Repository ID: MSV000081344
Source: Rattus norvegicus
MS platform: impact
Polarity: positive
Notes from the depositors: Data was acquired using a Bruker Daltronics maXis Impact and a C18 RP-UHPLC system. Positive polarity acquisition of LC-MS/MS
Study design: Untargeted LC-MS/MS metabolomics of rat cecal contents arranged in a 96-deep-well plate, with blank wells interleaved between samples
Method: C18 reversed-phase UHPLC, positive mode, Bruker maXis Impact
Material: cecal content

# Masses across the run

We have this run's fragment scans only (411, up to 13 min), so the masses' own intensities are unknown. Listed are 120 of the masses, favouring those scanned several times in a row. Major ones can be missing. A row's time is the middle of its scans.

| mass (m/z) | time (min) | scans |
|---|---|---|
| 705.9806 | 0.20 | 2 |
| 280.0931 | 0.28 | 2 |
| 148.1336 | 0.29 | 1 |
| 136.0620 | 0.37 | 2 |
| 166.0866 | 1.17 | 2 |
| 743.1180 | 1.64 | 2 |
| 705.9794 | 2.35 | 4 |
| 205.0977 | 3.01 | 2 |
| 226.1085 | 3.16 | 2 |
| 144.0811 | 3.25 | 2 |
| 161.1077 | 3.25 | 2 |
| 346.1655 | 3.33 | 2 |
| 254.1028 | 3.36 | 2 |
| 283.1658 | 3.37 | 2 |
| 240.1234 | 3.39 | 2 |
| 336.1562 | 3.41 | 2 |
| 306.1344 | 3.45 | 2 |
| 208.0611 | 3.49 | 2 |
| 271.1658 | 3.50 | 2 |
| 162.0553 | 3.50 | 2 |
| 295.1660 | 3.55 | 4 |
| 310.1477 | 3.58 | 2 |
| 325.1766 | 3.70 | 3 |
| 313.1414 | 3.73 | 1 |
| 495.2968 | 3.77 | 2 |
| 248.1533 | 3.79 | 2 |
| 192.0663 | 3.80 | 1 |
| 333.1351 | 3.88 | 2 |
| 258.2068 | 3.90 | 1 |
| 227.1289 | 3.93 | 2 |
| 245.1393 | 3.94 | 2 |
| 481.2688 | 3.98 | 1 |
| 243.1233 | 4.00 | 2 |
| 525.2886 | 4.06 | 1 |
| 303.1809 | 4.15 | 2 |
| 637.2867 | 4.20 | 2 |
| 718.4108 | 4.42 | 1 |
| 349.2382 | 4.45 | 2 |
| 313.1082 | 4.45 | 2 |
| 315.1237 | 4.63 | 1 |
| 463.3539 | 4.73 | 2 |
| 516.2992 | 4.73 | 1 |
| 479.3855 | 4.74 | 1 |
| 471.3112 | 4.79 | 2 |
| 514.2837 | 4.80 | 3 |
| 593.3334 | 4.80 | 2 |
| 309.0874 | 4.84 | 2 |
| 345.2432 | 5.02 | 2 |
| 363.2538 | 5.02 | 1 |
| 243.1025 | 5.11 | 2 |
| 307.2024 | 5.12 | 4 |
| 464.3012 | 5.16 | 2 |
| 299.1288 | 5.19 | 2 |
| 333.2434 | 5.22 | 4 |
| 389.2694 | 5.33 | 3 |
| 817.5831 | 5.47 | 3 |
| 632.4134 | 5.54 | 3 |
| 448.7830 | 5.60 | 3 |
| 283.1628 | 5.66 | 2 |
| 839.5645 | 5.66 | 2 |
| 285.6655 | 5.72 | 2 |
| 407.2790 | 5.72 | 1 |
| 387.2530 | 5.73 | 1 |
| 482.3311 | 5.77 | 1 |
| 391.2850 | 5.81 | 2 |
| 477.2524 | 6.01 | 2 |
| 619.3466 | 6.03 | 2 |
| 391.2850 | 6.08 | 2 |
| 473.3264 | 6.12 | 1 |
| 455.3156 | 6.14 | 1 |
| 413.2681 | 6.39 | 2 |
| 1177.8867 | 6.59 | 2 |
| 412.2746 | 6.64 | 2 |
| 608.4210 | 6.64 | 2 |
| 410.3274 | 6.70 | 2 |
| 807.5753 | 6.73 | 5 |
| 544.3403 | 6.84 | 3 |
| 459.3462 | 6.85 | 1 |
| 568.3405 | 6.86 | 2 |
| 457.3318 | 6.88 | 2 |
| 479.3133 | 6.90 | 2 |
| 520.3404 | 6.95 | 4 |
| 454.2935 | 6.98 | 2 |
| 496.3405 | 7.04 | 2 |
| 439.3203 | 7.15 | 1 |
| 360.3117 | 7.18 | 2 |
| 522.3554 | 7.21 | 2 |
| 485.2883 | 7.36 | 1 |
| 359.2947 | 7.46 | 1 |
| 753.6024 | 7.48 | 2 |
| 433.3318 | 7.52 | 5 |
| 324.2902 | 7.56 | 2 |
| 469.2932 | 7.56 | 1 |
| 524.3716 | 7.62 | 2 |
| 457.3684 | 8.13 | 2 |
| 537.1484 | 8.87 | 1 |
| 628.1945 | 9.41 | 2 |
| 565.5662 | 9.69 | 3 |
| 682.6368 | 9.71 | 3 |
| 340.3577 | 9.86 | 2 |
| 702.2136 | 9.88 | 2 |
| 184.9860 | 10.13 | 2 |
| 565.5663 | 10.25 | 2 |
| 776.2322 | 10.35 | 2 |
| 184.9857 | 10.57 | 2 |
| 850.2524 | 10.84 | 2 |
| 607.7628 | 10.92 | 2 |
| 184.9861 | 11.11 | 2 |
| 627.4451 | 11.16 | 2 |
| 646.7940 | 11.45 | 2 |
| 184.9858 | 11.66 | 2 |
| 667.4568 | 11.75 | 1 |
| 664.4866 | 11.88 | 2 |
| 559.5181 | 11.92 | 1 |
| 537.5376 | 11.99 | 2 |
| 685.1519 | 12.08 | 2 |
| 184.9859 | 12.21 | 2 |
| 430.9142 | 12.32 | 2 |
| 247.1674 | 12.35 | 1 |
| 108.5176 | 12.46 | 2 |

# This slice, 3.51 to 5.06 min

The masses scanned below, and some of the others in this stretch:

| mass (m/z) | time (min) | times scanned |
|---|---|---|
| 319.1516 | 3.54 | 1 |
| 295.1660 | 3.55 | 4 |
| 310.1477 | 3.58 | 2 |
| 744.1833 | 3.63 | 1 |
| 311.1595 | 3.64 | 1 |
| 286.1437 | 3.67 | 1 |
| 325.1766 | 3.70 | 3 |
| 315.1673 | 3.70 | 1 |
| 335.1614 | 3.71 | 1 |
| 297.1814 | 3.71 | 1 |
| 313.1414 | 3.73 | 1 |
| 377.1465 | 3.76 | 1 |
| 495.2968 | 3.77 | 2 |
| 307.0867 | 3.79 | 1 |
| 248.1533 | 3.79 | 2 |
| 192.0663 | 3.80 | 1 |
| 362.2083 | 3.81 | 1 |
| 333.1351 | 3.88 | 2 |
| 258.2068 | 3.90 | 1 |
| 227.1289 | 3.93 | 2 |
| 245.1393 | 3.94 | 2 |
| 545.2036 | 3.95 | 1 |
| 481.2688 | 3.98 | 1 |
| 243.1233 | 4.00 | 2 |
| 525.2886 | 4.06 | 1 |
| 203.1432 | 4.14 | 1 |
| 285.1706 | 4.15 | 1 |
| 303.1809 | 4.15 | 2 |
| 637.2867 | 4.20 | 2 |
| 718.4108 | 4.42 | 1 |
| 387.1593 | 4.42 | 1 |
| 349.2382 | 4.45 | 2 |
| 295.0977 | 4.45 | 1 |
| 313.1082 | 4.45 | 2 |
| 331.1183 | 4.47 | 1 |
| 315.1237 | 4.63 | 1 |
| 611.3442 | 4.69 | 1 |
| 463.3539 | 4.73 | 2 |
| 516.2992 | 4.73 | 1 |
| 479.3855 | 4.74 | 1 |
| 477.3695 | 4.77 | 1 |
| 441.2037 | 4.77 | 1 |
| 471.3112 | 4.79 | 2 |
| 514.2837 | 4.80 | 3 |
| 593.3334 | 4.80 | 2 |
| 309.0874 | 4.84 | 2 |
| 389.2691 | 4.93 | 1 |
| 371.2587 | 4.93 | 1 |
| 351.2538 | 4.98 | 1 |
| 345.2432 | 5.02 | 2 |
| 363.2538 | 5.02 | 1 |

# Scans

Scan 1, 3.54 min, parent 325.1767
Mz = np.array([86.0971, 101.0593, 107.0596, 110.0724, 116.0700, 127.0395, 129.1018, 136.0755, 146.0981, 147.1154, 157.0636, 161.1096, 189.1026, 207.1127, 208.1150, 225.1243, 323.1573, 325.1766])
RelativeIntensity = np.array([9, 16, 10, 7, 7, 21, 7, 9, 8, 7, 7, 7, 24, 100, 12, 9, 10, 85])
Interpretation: Tentative composition C16H25N2O5+. Confidence 0.51.
Annotated peaks:
- 86.0971 = C5H12N+
- 101.0593 = C5H9O2+
- 116.0700 = C5H10NO2+
- 127.0395 = C6H7O3+
- 129.1018 = C6H13N2O+
- 136.0755 = C8H10NO+
- 189.1026 = C11H13N2O+
- 207.1127 = C11H15N2O2+
- 225.1243 = C11H17N2O3+
- 325.1766 = C16H25N2O5+ (precursor)

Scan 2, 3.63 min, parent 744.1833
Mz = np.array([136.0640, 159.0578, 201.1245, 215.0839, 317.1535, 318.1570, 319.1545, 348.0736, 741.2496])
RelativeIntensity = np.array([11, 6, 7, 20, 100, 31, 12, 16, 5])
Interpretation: C24H40N7O14P2S+; most likely C24H39N7O14P2S as [M+H]+. No structure assigned. Confidence 0.96. Likely class: Fatty Acyls.
Structure candidates for C24H39N7O14P2S [M+H]+, most likely first:
- CCC(=O)SCCNC(=O)CCNC(=O)C(O)C(C)(C)COP(=O)(O)OP(=O)(O)OCC1OC(n2cnc3c(N)ncnc32)C(O)C1O (in silico) (0.21)
- not listed (0.79)
Annotated peaks:
- 201.1245 = C9H17N2O3+

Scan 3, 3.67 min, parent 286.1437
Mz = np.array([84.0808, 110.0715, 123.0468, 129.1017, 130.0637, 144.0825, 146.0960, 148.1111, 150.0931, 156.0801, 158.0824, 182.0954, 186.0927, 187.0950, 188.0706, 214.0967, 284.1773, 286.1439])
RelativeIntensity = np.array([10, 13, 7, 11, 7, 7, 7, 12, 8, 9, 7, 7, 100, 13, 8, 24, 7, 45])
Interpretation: Fragments with one fitting formula: 146.0960 C10H12N+, 110.0715 C5H8N3+, 84.0808 C5H10N+.

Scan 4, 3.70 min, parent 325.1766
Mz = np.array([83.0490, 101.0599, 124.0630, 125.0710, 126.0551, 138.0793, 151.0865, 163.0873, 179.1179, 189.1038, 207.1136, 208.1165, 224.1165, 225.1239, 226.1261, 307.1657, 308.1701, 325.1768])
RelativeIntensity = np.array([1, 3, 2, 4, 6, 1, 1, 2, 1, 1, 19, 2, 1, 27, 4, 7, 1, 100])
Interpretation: C16H25N2O5+; most likely C16H24N2O5 as [M+H]+. No structure assigned. A better scan would help confirm this. Confidence 0.71.
Annotated peaks:
- 101.0599 = C5H9O2+
- 125.0710 = C6H9N2O+
- 126.0551 = C6H8NO2+
- 163.0873 = C9H11N2O+
- 207.1136 = C11H15N2O2+
- 225.1239 = C11H17N2O3+
- 307.1657 = C16H23N2O4+ loss of H2O
- 325.1768 = C16H25N2O5+ (precursor)

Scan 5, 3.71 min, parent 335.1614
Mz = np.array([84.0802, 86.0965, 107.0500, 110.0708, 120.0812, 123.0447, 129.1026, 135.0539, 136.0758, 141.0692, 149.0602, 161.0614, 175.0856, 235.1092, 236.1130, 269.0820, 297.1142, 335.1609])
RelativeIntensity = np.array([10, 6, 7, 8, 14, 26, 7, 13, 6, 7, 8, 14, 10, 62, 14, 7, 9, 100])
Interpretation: C17H23N2O5+; most likely C17H22N2O5 as [M+H]+. No structure assigned. Confidence 0.76.
Annotated peaks:
- 84.0802 = C5H10N+
- 86.0965 = C5H12N+
- 107.0500 = C7H7O+
- 120.0812 = C8H10N+
- 123.0447 = C7H7O2+
- 129.1026 = C6H13N2O+
- 136.0758 = C8H10NO+
- 141.0692 = C11H9+
- 149.0602 = C9H9O2+
- 235.1092 = C12H15N2O3+
- 335.1609 = C17H23N2O5+ (precursor)

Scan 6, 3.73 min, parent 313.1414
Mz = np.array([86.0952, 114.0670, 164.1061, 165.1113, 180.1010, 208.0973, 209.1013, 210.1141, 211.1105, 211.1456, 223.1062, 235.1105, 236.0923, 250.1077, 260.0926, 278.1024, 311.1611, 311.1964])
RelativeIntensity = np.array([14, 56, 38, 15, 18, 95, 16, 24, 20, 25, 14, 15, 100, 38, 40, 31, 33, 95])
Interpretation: Not annotated.

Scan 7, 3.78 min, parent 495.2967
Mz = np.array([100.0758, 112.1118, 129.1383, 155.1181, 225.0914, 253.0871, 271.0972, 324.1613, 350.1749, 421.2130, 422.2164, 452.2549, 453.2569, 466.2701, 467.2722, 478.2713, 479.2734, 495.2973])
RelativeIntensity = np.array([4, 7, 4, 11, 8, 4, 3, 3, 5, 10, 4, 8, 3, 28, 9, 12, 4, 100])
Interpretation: C28H39N4O4+; most likely C28H38N4O4 as [M+H]+. No structure assigned. Confidence 0.96. Likely class: Macrolactams.
Structure candidates for C28H38N4O4 [M+H]+, most likely first:
- O=C1CC2NCCCNCCCCN(CCCN1)C(=O)CCc1ccc(O)c(c1)Oc1ccc2cc1 (in silico) (0.18)
- not listed (0.82)
Annotated peaks:
- 100.0758 = C5H10NO+
- 112.1118 = C7H14N+
- 129.1383 = C7H17N2+
- 155.1181 = C8H15N2O+
- 225.0914 = C15H13O2+
- 253.0871 = C16H13O3+
- 324.1613 = C20H22NO3+
- 350.1749 = C22H24NO3+
- 421.2130 = C25H29N2O4+ loss of C3H10N2
- 452.2549 = C26H34N3O4+ loss of C2H5N
- 466.2701 = C27H36N3O4+ loss of CH3N
- 478.2713 = C28H36N3O4+ loss of NH3
- 495.2973 = C28H39N4O4+ (precursor)

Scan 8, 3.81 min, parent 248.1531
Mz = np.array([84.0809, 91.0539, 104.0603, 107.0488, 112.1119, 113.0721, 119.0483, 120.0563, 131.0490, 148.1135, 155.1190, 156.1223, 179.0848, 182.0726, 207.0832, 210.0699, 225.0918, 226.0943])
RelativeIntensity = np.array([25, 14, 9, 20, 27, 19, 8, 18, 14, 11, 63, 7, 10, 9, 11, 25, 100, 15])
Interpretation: Fragments with one fitting formula: 155.1190 C8H15N2O+, 112.1119 C7H14N+, 84.0809 C5H10N+. Commonly read as 84.0809 (lysine or pipecolate immonium), though other structures fit.

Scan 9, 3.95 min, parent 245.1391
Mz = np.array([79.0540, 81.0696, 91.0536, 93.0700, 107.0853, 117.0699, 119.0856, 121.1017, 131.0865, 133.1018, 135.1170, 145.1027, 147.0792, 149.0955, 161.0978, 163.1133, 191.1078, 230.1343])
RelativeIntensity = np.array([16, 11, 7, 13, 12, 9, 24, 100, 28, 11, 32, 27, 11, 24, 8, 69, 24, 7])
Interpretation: C12H21O5+; most likely C12H20O5 as [M+H]+. No structure assigned. Confidence 0.88.
Annotated peaks:
- 79.0540 = C6H7+
- 81.0696 = C6H9+
- 91.0536 = C7H7+
- 93.0700 = C7H9+
- 107.0853 = C8H11+
- 117.0699 = C9H9+
- 119.0856 = C9H11+
- 121.1017 = C9H13+
- 131.0865 = C10H11+
- 133.1018 = C10H13+
- 135.1170 = C10H15+
- 149.0955 = C10H13O+
- 191.1078 = C12H15O2+ loss of 3 H2O

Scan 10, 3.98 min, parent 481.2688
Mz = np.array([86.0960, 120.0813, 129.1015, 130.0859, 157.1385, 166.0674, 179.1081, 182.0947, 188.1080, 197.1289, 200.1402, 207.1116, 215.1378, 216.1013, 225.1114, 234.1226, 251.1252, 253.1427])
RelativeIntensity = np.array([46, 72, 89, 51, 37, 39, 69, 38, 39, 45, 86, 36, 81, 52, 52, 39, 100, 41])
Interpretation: Fragments with one fitting formula: 120.0813 C8H10N+, 86.0960 C5H12N+. Commonly read as 120.0813 (phenylalanine immonium), 86.0960 (leucine or isoleucine immonium), though other structures fit.

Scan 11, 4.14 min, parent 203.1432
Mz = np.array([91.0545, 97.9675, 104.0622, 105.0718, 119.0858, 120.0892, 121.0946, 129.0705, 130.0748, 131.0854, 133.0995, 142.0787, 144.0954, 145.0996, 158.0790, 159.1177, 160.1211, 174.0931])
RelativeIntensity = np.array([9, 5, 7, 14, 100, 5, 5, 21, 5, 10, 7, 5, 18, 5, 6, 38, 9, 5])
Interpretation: The ion is C14H19O+. Confidence 0.99.
Annotated peaks:
- 91.0545 = C7H7+
- 119.0858 = C9H11+ loss of C5H8O
- 129.0705 = C10H9+ loss of C4H10O
- 131.0854 = C10H11+ loss of C4H8O
- 159.1177 = C12H15+ loss of C2H4O

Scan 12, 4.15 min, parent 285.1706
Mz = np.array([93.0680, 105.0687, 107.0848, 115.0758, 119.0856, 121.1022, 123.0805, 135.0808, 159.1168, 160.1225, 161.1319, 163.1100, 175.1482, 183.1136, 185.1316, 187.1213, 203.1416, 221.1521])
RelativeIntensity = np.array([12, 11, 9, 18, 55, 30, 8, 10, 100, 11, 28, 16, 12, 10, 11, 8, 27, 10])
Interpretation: The ion is C15H25O5+. Confidence 1.00.
Annotated peaks:
- 107.0848 = C8H11+
- 115.0758 = C6H11O2+
- 119.0856 = C9H11+
- 121.1022 = C9H13+
- 123.0805 = C8H11O+
- 135.0808 = C9H11O+
- 159.1168 = C12H15+
- 161.1319 = C12H17+
- 175.1482 = C13H19+

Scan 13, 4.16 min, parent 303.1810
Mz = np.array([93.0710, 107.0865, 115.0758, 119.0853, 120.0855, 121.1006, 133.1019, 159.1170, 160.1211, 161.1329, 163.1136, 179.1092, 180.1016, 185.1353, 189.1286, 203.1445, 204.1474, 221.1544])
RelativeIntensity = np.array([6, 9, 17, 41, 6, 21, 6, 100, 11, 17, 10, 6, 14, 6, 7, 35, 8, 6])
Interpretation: Tentative composition C15H27O6+. Confidence 0.75.
Annotated peaks:
- 93.0710 = C7H9+
- 107.0865 = C8H11+
- 115.0758 = C6H11O2+
- 119.0853 = C9H11+
- 121.1006 = C9H13+
- 133.1019 = C10H13+
- 159.1170 = C12H15+
- 161.1329 = C12H17+
- 189.1286 = C13H17O+
- 203.1445 = C14H19O+
- 221.1544 = C14H21O2+

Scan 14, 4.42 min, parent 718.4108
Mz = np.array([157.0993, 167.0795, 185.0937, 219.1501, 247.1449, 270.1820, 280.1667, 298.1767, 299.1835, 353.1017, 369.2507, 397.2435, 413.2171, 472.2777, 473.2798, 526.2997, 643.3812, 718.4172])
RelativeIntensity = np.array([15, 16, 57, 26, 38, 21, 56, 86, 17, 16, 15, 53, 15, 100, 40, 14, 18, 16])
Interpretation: C35H56N7O9+; most likely C35H55N7O9 as [M+H]+. No structure assigned. Confidence 0.95. Likely class: Polypeptides.
Structure candidates for C35H55N7O9 [M+H]+, most likely first:
- CC(C)CC(NC(=O)C(CO)NC(=O)C1CCCN1C(=O)C(Cc1ccccc1)NC(=O)C(N)C(C)C)C(=O)NC(C(=O)NCC(=O)O)C(C)C (in silico) (0.14)
- not listed (0.86)
Annotated peaks:
- 219.1501 = C13H19N2O+
- 247.1449 = C14H19N2O2+
- 270.1820 = C13H24N3O3+
- 280.1667 = C14H22N3O3+
- 299.1835 = C12H23N6O3+
- 472.2777 = C21H38N5O7+
- 643.3812 = C33H51N6O7+ loss of C2H5NO2
- 718.4172 = C35H56N7O9+ (precursor)

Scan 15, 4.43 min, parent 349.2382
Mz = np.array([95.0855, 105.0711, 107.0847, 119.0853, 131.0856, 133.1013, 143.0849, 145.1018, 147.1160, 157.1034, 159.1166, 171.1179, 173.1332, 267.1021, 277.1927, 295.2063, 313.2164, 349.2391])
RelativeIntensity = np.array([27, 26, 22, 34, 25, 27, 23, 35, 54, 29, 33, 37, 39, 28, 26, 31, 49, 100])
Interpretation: The ion is C21H33O4+. Confidence 1.00.
Annotated peaks:
- 95.0855 = C7H11+
- 119.0853 = C9H11+
- 131.0856 = C10H11+
- 133.1013 = C10H13+
- 143.0849 = C11H11+
- 145.1018 = C11H13+
- 159.1166 = C12H15+
- 171.1179 = C13H15+
- 173.1332 = C13H17+
- 295.2063 = C21H27O+ loss of 3 H2O
- 313.2164 = C21H29O2+ loss of 2 H2O
- 349.2391 = C21H33O4+ (precursor)

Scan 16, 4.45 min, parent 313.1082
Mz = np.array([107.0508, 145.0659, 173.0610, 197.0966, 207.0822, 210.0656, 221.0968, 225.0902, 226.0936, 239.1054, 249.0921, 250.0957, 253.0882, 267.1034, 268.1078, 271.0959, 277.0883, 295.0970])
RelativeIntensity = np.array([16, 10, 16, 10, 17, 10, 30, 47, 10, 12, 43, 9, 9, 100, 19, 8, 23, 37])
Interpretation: Tentative composition C18H17O5+. Another ion of the same compound would help confirm this. Confidence 0.87.
Annotated peaks:
- 145.0659 = C10H9O+
- 173.0610 = C11H9O2+
- 197.0966 = C14H13O+
- 221.0968 = C16H13O+ loss of C2H4O4
- 249.0921 = C17H13O2+ loss of CH2O2 + H2O
- 267.1034 = C17H15O3+ loss of CH2O2
- 271.0959 = C16H15O4+ loss of C2H2O
- 295.0970 = C18H15O4+ loss of H2O

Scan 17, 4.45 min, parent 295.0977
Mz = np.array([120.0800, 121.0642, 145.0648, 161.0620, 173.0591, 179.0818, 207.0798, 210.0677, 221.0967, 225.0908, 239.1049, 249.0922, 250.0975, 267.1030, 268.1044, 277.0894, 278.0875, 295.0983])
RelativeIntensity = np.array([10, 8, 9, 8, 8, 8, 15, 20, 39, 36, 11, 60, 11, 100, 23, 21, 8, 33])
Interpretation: Precursor ion composition C18H15O4+; no structure assigned.
Annotated peaks:
- 121.0642 = C8H9O+
- 145.0648 = C10H9O+
- 173.0591 = C11H9O2+
- 207.0798 = C15H11O+ loss of C3H4O3
- 210.0677 = C14H10O2+•
- 221.0967 = C16H13O+ loss of C2H2O3
- 225.0908 = C15H13O2+ loss of C3H2O2
- 249.0922 = C17H13O2+ loss of CH2O2
- 267.1030 = C17H15O3+ loss of CO
- 295.0983 = C18H15O4+ (precursor)

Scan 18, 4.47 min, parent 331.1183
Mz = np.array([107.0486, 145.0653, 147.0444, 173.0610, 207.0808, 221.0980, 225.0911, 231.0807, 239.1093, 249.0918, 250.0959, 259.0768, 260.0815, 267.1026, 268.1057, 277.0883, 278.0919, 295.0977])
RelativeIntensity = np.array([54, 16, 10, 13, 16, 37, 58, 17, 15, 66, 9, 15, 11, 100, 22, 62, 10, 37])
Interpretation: C18H19O6+; most likely C18H18O6 as [M+H]+. No structure assigned. Confidence 0.97.
Annotated peaks:
- 107.0486 = C7H7O+
- 145.0653 = C10H9O+
- 147.0444 = C9H7O2+
- 207.0808 = C15H11O+
- 225.0911 = C15H13O2+
- 231.0807 = C17H11O+
- 249.0918 = C17H13O2+
- 259.0768 = C18H11O2+
- 267.1026 = C17H15O3+ loss of CH2O2 + H2O
- 295.0977 = C18H15O4+ loss of 2 H2O

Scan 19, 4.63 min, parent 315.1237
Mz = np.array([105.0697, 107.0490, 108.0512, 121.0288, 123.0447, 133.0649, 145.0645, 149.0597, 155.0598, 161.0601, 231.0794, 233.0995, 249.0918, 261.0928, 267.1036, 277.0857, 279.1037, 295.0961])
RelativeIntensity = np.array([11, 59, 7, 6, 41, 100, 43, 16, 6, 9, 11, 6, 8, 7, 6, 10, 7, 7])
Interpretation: C18H19O5+; most likely C18H18O5 as [M+H]+. No structure assigned. Confidence 0.90.
Structure candidates for C18H18O5 [M+H]+, most likely first:
- 5-Hydroxyenterolactone, O=C1OCC(Cc2cccc(O)c2)C1Cc1cc(O)cc(O)c1 (0.21)
- 4'-Hydroxyenterolactone, O=C1OCC(Cc2ccc(O)c(O)c2)C1Cc1cccc(O)c1 (0.10)
- 4-Hydroxyenterolactone, O=C1OCC(Cc2cccc(O)c2)C1Cc1ccc(O)c(O)c1 (0.08)
- 2-Hydroxyenterolactone, O=C1OCC(Cc2cccc(O)c2)C1Cc1cccc(O)c1O (0.04)
- 6-Hydroxyenterolactone, O=C1OCC(Cc2cccc(O)c2)C1Cc1cc(O)ccc1O (0.04)
- not listed (0.53)
Annotated peaks:
- 105.0697 = C8H9+
- 107.0490 = C7H7O+
- 121.0288 = C7H5O2+
- 123.0447 = C7H7O2+
- 133.0649 = C9H9O+
- 145.0645 = C10H9O+
- 149.0597 = C9H9O2+
- 161.0601 = C10H9O2+
- 249.0918 = C17H13O2+
- 261.0928 = C18H13O2+ loss of 3 H2O

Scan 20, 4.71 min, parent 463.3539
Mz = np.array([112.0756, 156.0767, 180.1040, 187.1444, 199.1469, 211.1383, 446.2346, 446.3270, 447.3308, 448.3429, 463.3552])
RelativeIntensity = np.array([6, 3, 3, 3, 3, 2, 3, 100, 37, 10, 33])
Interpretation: Tentative composition C27H47N2O4+. Confidence 0.82.
Annotated peaks:
- 112.0756 = C6H10NO+
- 446.3270 = C27H44NO4+ loss of NH3
- 463.3552 = C27H47N2O4+ (precursor)

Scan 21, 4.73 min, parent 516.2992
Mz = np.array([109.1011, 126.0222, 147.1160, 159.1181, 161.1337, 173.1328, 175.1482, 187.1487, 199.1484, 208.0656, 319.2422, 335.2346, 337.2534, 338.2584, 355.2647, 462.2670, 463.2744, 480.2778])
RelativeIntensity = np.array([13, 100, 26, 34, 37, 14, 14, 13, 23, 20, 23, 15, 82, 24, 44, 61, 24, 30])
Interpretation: C26H46NO7S+; most likely C26H45NO7S as [M+H]+. No structure assigned. Confidence 0.96. Likely class: Steroids and steroid derivatives.
Annotated peaks:
- 109.1011 = C8H13+
- 126.0222 = C2H8NO3S+
- 161.1337 = C12H17+
- 173.1328 = C13H17+
- 175.1482 = C13H19+
- 187.1487 = C14H19+
- 199.1484 = C15H19+
- 319.2422 = C24H31+
- 337.2534 = C24H33O+
- 355.2647 = C24H35O2+
- 462.2670 = C26H40NO4S+ loss of 3 H2O
- 463.2744 = C23H43O7S+ loss of C3H3N
- 480.2778 = C26H42NO5S+ loss of 2 H2O

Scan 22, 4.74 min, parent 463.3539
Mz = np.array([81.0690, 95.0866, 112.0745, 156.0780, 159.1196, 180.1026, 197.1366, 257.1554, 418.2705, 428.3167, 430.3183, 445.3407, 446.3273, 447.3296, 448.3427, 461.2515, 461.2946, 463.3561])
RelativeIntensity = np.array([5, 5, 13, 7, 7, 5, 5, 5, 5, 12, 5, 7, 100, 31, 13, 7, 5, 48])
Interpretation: The ion is C27H47N2O4+. Confidence 0.91.
Annotated peaks:
- 81.0690 = C6H9+
- 95.0866 = C7H11+
- 180.1026 = C10H14NO2+
- 428.3167 = C27H42NO3+ loss of H2O + NH3
- 446.3273 = C27H44NO4+ loss of NH3
- 463.3561 = C27H47N2O4+ (precursor)

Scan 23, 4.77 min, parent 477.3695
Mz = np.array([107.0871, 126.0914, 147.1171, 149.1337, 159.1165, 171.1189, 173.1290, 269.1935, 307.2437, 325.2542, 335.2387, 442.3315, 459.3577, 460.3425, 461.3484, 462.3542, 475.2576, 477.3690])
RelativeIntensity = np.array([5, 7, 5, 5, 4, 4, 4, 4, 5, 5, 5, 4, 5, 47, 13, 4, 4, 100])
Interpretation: The ion is C28H49N2O4+. Confidence 0.94.
Annotated peaks:
- 126.0914 = C7H12NO+
- 147.1171 = C11H15+
- 159.1165 = C12H15+
- 173.1290 = C8H17N2O2+
- 442.3315 = C28H44NO3+ loss of H2O + NH3
- 459.3577 = C28H47N2O3+ loss of H2O
- 460.3425 = C28H46NO4+ loss of NH3
- 477.3690 = C28H49N2O4+ (precursor)

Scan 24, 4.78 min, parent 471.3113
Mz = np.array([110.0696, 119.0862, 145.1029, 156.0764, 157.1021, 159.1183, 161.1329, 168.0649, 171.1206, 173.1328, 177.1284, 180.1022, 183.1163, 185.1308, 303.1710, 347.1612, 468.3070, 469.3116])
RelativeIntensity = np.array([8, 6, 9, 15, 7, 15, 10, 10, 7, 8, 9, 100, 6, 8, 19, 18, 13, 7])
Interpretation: Fragments with one fitting formula: 173.1328 C13H17+, 161.1329 C12H17+, 157.1021 C12H13+, 156.0764 C6H10N3O2+, 119.0862 C9H11+.

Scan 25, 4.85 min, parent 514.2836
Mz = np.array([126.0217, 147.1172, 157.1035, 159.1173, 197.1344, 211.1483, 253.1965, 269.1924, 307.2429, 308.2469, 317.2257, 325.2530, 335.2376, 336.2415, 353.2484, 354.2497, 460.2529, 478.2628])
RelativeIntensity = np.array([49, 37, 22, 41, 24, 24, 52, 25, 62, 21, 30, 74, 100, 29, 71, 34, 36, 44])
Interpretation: C26H44NO7S+; most likely C26H43NO7S as [M+H]+. No structure assigned. Confidence 0.93. Likely class: Steroids and steroid derivatives.
Structure candidates for C26H43NO7S [M+H]+, most likely first:
- CC(=CCC(=O)NCCS(=O)(=O)O)C1CCC2C3C(O)C(O)C4CC(O)CCC4(C)C3CCC12C (in silico) (0.20)
- CC(C=CC(=O)NCCS(=O)(=O)O)C1CCC2C3C(O)CC4CC(O)CCC4(C)C3CC(O)C12C (in silico) (0.03)
- not listed (0.77)
Annotated peaks:
- 126.0217 = C2H8NO3S+
- 147.1172 = C11H15+
- 159.1173 = C12H15+
- 211.1483 = C16H19+
- 253.1965 = C19H25+
- 307.2429 = C23H31+
- 317.2257 = C24H29+
- 325.2530 = C23H33O+
- 335.2376 = C24H31O+
- 353.2484 = C24H33O2+
- 460.2529 = C26H38NO4S+ loss of 3 H2O
- 478.2628 = C26H40NO5S+ loss of 2 H2O

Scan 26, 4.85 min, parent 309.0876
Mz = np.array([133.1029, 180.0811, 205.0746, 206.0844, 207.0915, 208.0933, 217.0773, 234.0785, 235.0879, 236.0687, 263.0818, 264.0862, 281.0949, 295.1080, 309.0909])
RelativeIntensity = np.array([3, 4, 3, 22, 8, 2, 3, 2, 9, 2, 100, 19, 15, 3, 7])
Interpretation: Likely Flazin, O=C(O)c1cc2c([nH]c3ccccc32)c(-c2ccc(CO)o2)n1 (C17H12N2O4, [M+H]+). Confidence 0.81. Likely class: Harmala alkaloids.
Structure candidates for C17H12N2O4 [M+H]+, most likely first:
- Flazin, O=C(O)c1cc2c([nH]c3ccccc32)c(-c2ccc(CO)o2)n1 (0.81)
- not listed (0.19)
Annotated peaks:
- 206.0844 = C14H10N2+•
- 207.0915 = C14H11N2+
- 235.0879 = C15H11N2O+ loss of C2H2O3
- 263.0818 = C16H11N2O2+ loss of CH2O2
- 309.0909 = C17H13N2O4+ (precursor)

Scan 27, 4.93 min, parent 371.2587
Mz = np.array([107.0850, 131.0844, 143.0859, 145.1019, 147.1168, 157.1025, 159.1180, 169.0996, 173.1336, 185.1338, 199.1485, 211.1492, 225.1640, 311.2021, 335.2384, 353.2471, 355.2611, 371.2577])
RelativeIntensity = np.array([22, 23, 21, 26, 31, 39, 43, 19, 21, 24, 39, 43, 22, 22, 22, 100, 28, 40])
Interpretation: C24H35O3+; most likely C24H38O5 as [M+H-2H2O]+. No structure assigned. Confidence 0.92. Likely class: Steroids and steroid derivatives.
Structure candidates for C24H38O5 [M+H-2H2O]+, most likely first:
- 3beta,7alpha,12alpha-Trihydroxychol-5-en-24-oic Acid, CC(CCC(=O)O)C1CCC2C3C(O)C=C4CC(O)CCC4(C)C3CC(O)C12C (0.22)
- not listed (0.78)
Annotated peaks:
- 107.0850 = C8H11+
- 143.0859 = C11H11+
- 145.1019 = C11H13+
- 147.1168 = C11H15+
- 159.1180 = C12H15+
- 173.1336 = C13H17+
- 199.1485 = C15H19+
- 211.1492 = C16H19+
- 225.1640 = C17H21+
- 311.2021 = C21H27O2+ loss of C3H8O
- 335.2384 = C24H31O+ loss of 2 H2O
- 353.2471 = C24H33O2+ loss of H2O
- 371.2577 = C24H35O3+ (precursor)

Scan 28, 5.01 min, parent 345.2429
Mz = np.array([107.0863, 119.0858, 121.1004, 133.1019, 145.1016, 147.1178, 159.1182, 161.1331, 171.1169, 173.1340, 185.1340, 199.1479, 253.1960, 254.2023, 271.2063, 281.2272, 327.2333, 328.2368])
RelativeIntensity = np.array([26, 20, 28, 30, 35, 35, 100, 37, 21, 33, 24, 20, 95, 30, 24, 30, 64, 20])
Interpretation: The ion is C22H33O3+. Confidence 1.00.
Structure candidates, most likely first:
- Dinorhyocholic acid, CC(C(=O)O)C1CCC2C3C(O)C(O)C4CC(O)CCC4(C)C3CCC12C as [M+H-2H2O]+ (0.17)
- CC1C(=O)OC2CC3C4CCC5CC6OC6CC5(C)C4CCC3(C)C21 as [M+H]+ (0.09)
- CC1C(=O)OC2CC3C4CCC5CC(O)C(O)CC5(C)C4CCC3(C)C21 as [M+H-H2O]+ (0.07)
- CC(C(=O)O)C1CCC2C3CC(=O)C45CC4CCC5(C)C3CCC12C as [M+H]+ (0.04)
- CC1C(=O)OC2CC3C4CCC5CC(=O)CCC5(C)C4CCC3(C)C21 as [M+H]+ (0.04)
- not listed (0.59)
Annotated peaks:
- 107.0863 = C8H11+
- 119.0858 = C9H11+
- 133.1019 = C10H13+
- 145.1016 = C11H13+
- 147.1178 = C11H15+
- 161.1331 = C12H17+
- 171.1169 = C13H15+
- 199.1479 = C15H19+
- 253.1960 = C19H25+ loss of C3H8O3
- 271.2063 = C19H27O+ loss of C3H6O2
- 281.2272 = C21H29+ loss of CH2O2 + H2O
- 327.2333 = C22H31O2+ loss of H2O

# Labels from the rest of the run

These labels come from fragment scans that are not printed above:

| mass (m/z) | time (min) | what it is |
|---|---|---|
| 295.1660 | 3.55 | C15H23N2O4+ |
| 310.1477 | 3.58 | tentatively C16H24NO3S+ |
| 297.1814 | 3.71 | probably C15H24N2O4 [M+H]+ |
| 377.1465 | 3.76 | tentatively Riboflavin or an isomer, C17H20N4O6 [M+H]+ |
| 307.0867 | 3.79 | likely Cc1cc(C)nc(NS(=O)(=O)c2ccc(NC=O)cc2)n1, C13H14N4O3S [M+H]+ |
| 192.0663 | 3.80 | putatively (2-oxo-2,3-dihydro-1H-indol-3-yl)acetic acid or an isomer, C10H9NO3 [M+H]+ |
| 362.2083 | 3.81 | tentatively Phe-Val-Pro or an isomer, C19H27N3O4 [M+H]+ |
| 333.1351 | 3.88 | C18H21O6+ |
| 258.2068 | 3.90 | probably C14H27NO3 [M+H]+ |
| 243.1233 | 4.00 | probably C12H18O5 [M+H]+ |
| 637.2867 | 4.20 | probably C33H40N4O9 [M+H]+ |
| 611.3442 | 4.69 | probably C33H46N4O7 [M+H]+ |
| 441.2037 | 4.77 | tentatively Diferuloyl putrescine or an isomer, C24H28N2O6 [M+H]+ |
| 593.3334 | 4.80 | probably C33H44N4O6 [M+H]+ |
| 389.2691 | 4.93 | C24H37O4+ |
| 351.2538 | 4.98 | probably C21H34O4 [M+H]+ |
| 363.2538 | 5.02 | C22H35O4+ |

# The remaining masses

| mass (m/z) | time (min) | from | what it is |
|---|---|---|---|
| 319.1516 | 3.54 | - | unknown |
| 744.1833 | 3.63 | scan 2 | probably C24H39N7O14P2S [M+H]+ |
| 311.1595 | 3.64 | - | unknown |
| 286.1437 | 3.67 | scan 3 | unknown |
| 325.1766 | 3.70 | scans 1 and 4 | probably C16H24N2O5 [M+H]+ |
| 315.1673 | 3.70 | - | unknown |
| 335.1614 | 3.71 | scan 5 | probably C17H22N2O5 [M+H]+ |
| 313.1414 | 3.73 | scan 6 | unknown |
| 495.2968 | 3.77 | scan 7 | probably C28H38N4O4 [M+H]+ |
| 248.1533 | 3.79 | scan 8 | unknown |
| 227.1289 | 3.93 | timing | probably [M+H-H2O]+ of the molecule that gives 245.1393 (C12H20O5) |
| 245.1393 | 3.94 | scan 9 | probably C12H20O5 [M+H]+ |
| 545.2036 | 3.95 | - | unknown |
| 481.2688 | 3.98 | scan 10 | unknown |
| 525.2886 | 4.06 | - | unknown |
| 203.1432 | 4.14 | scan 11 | C14H19O+ |
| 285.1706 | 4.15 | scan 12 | C15H25O5+ |
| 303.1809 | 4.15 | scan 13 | tentatively C15H27O6+ |
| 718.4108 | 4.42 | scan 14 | probably C35H55N7O9 [M+H]+ |
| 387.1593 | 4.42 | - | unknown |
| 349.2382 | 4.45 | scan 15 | C21H33O4+ |
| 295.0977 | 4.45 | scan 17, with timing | probably [M+H-2H2O]+ of the molecule that gives 331.1183 (C18H18O6) |
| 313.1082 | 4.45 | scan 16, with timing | probably [M+H-H2O]+ of the molecule that gives 331.1183 (C18H18O6) |
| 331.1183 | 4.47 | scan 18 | probably C18H18O6 [M+H]+ |
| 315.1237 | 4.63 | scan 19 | probably C18H18O5 [M+H]+ |
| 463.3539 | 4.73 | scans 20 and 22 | tentatively C27H47N2O4+ |
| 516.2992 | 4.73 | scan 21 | probably C26H45NO7S [M+H]+ |
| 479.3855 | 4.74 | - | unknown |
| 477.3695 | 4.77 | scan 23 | C28H49N2O4+ |
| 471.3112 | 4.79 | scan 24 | unknown |
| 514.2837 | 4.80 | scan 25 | probably C26H43NO7S [M+H]+ |
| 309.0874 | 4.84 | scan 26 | likely Flazin, C17H12N2O4 [M+H]+ |
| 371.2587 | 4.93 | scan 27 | probably C24H38O5 [M+H-2H2O]+ |
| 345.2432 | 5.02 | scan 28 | C22H33O3+ |

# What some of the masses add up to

- At 3.94 min, 2 masses probably come from one molecule, C12H20O5: 245.1393 [M+H]+ and 227.1289 [M+H-H2O]+.
- At 4.47 min, 3 masses probably come from one molecule, C18H18O6: 331.1183 [M+H]+, 313.1082 [M+H-H2O]+ and 295.0977 [M+H-2H2O]+.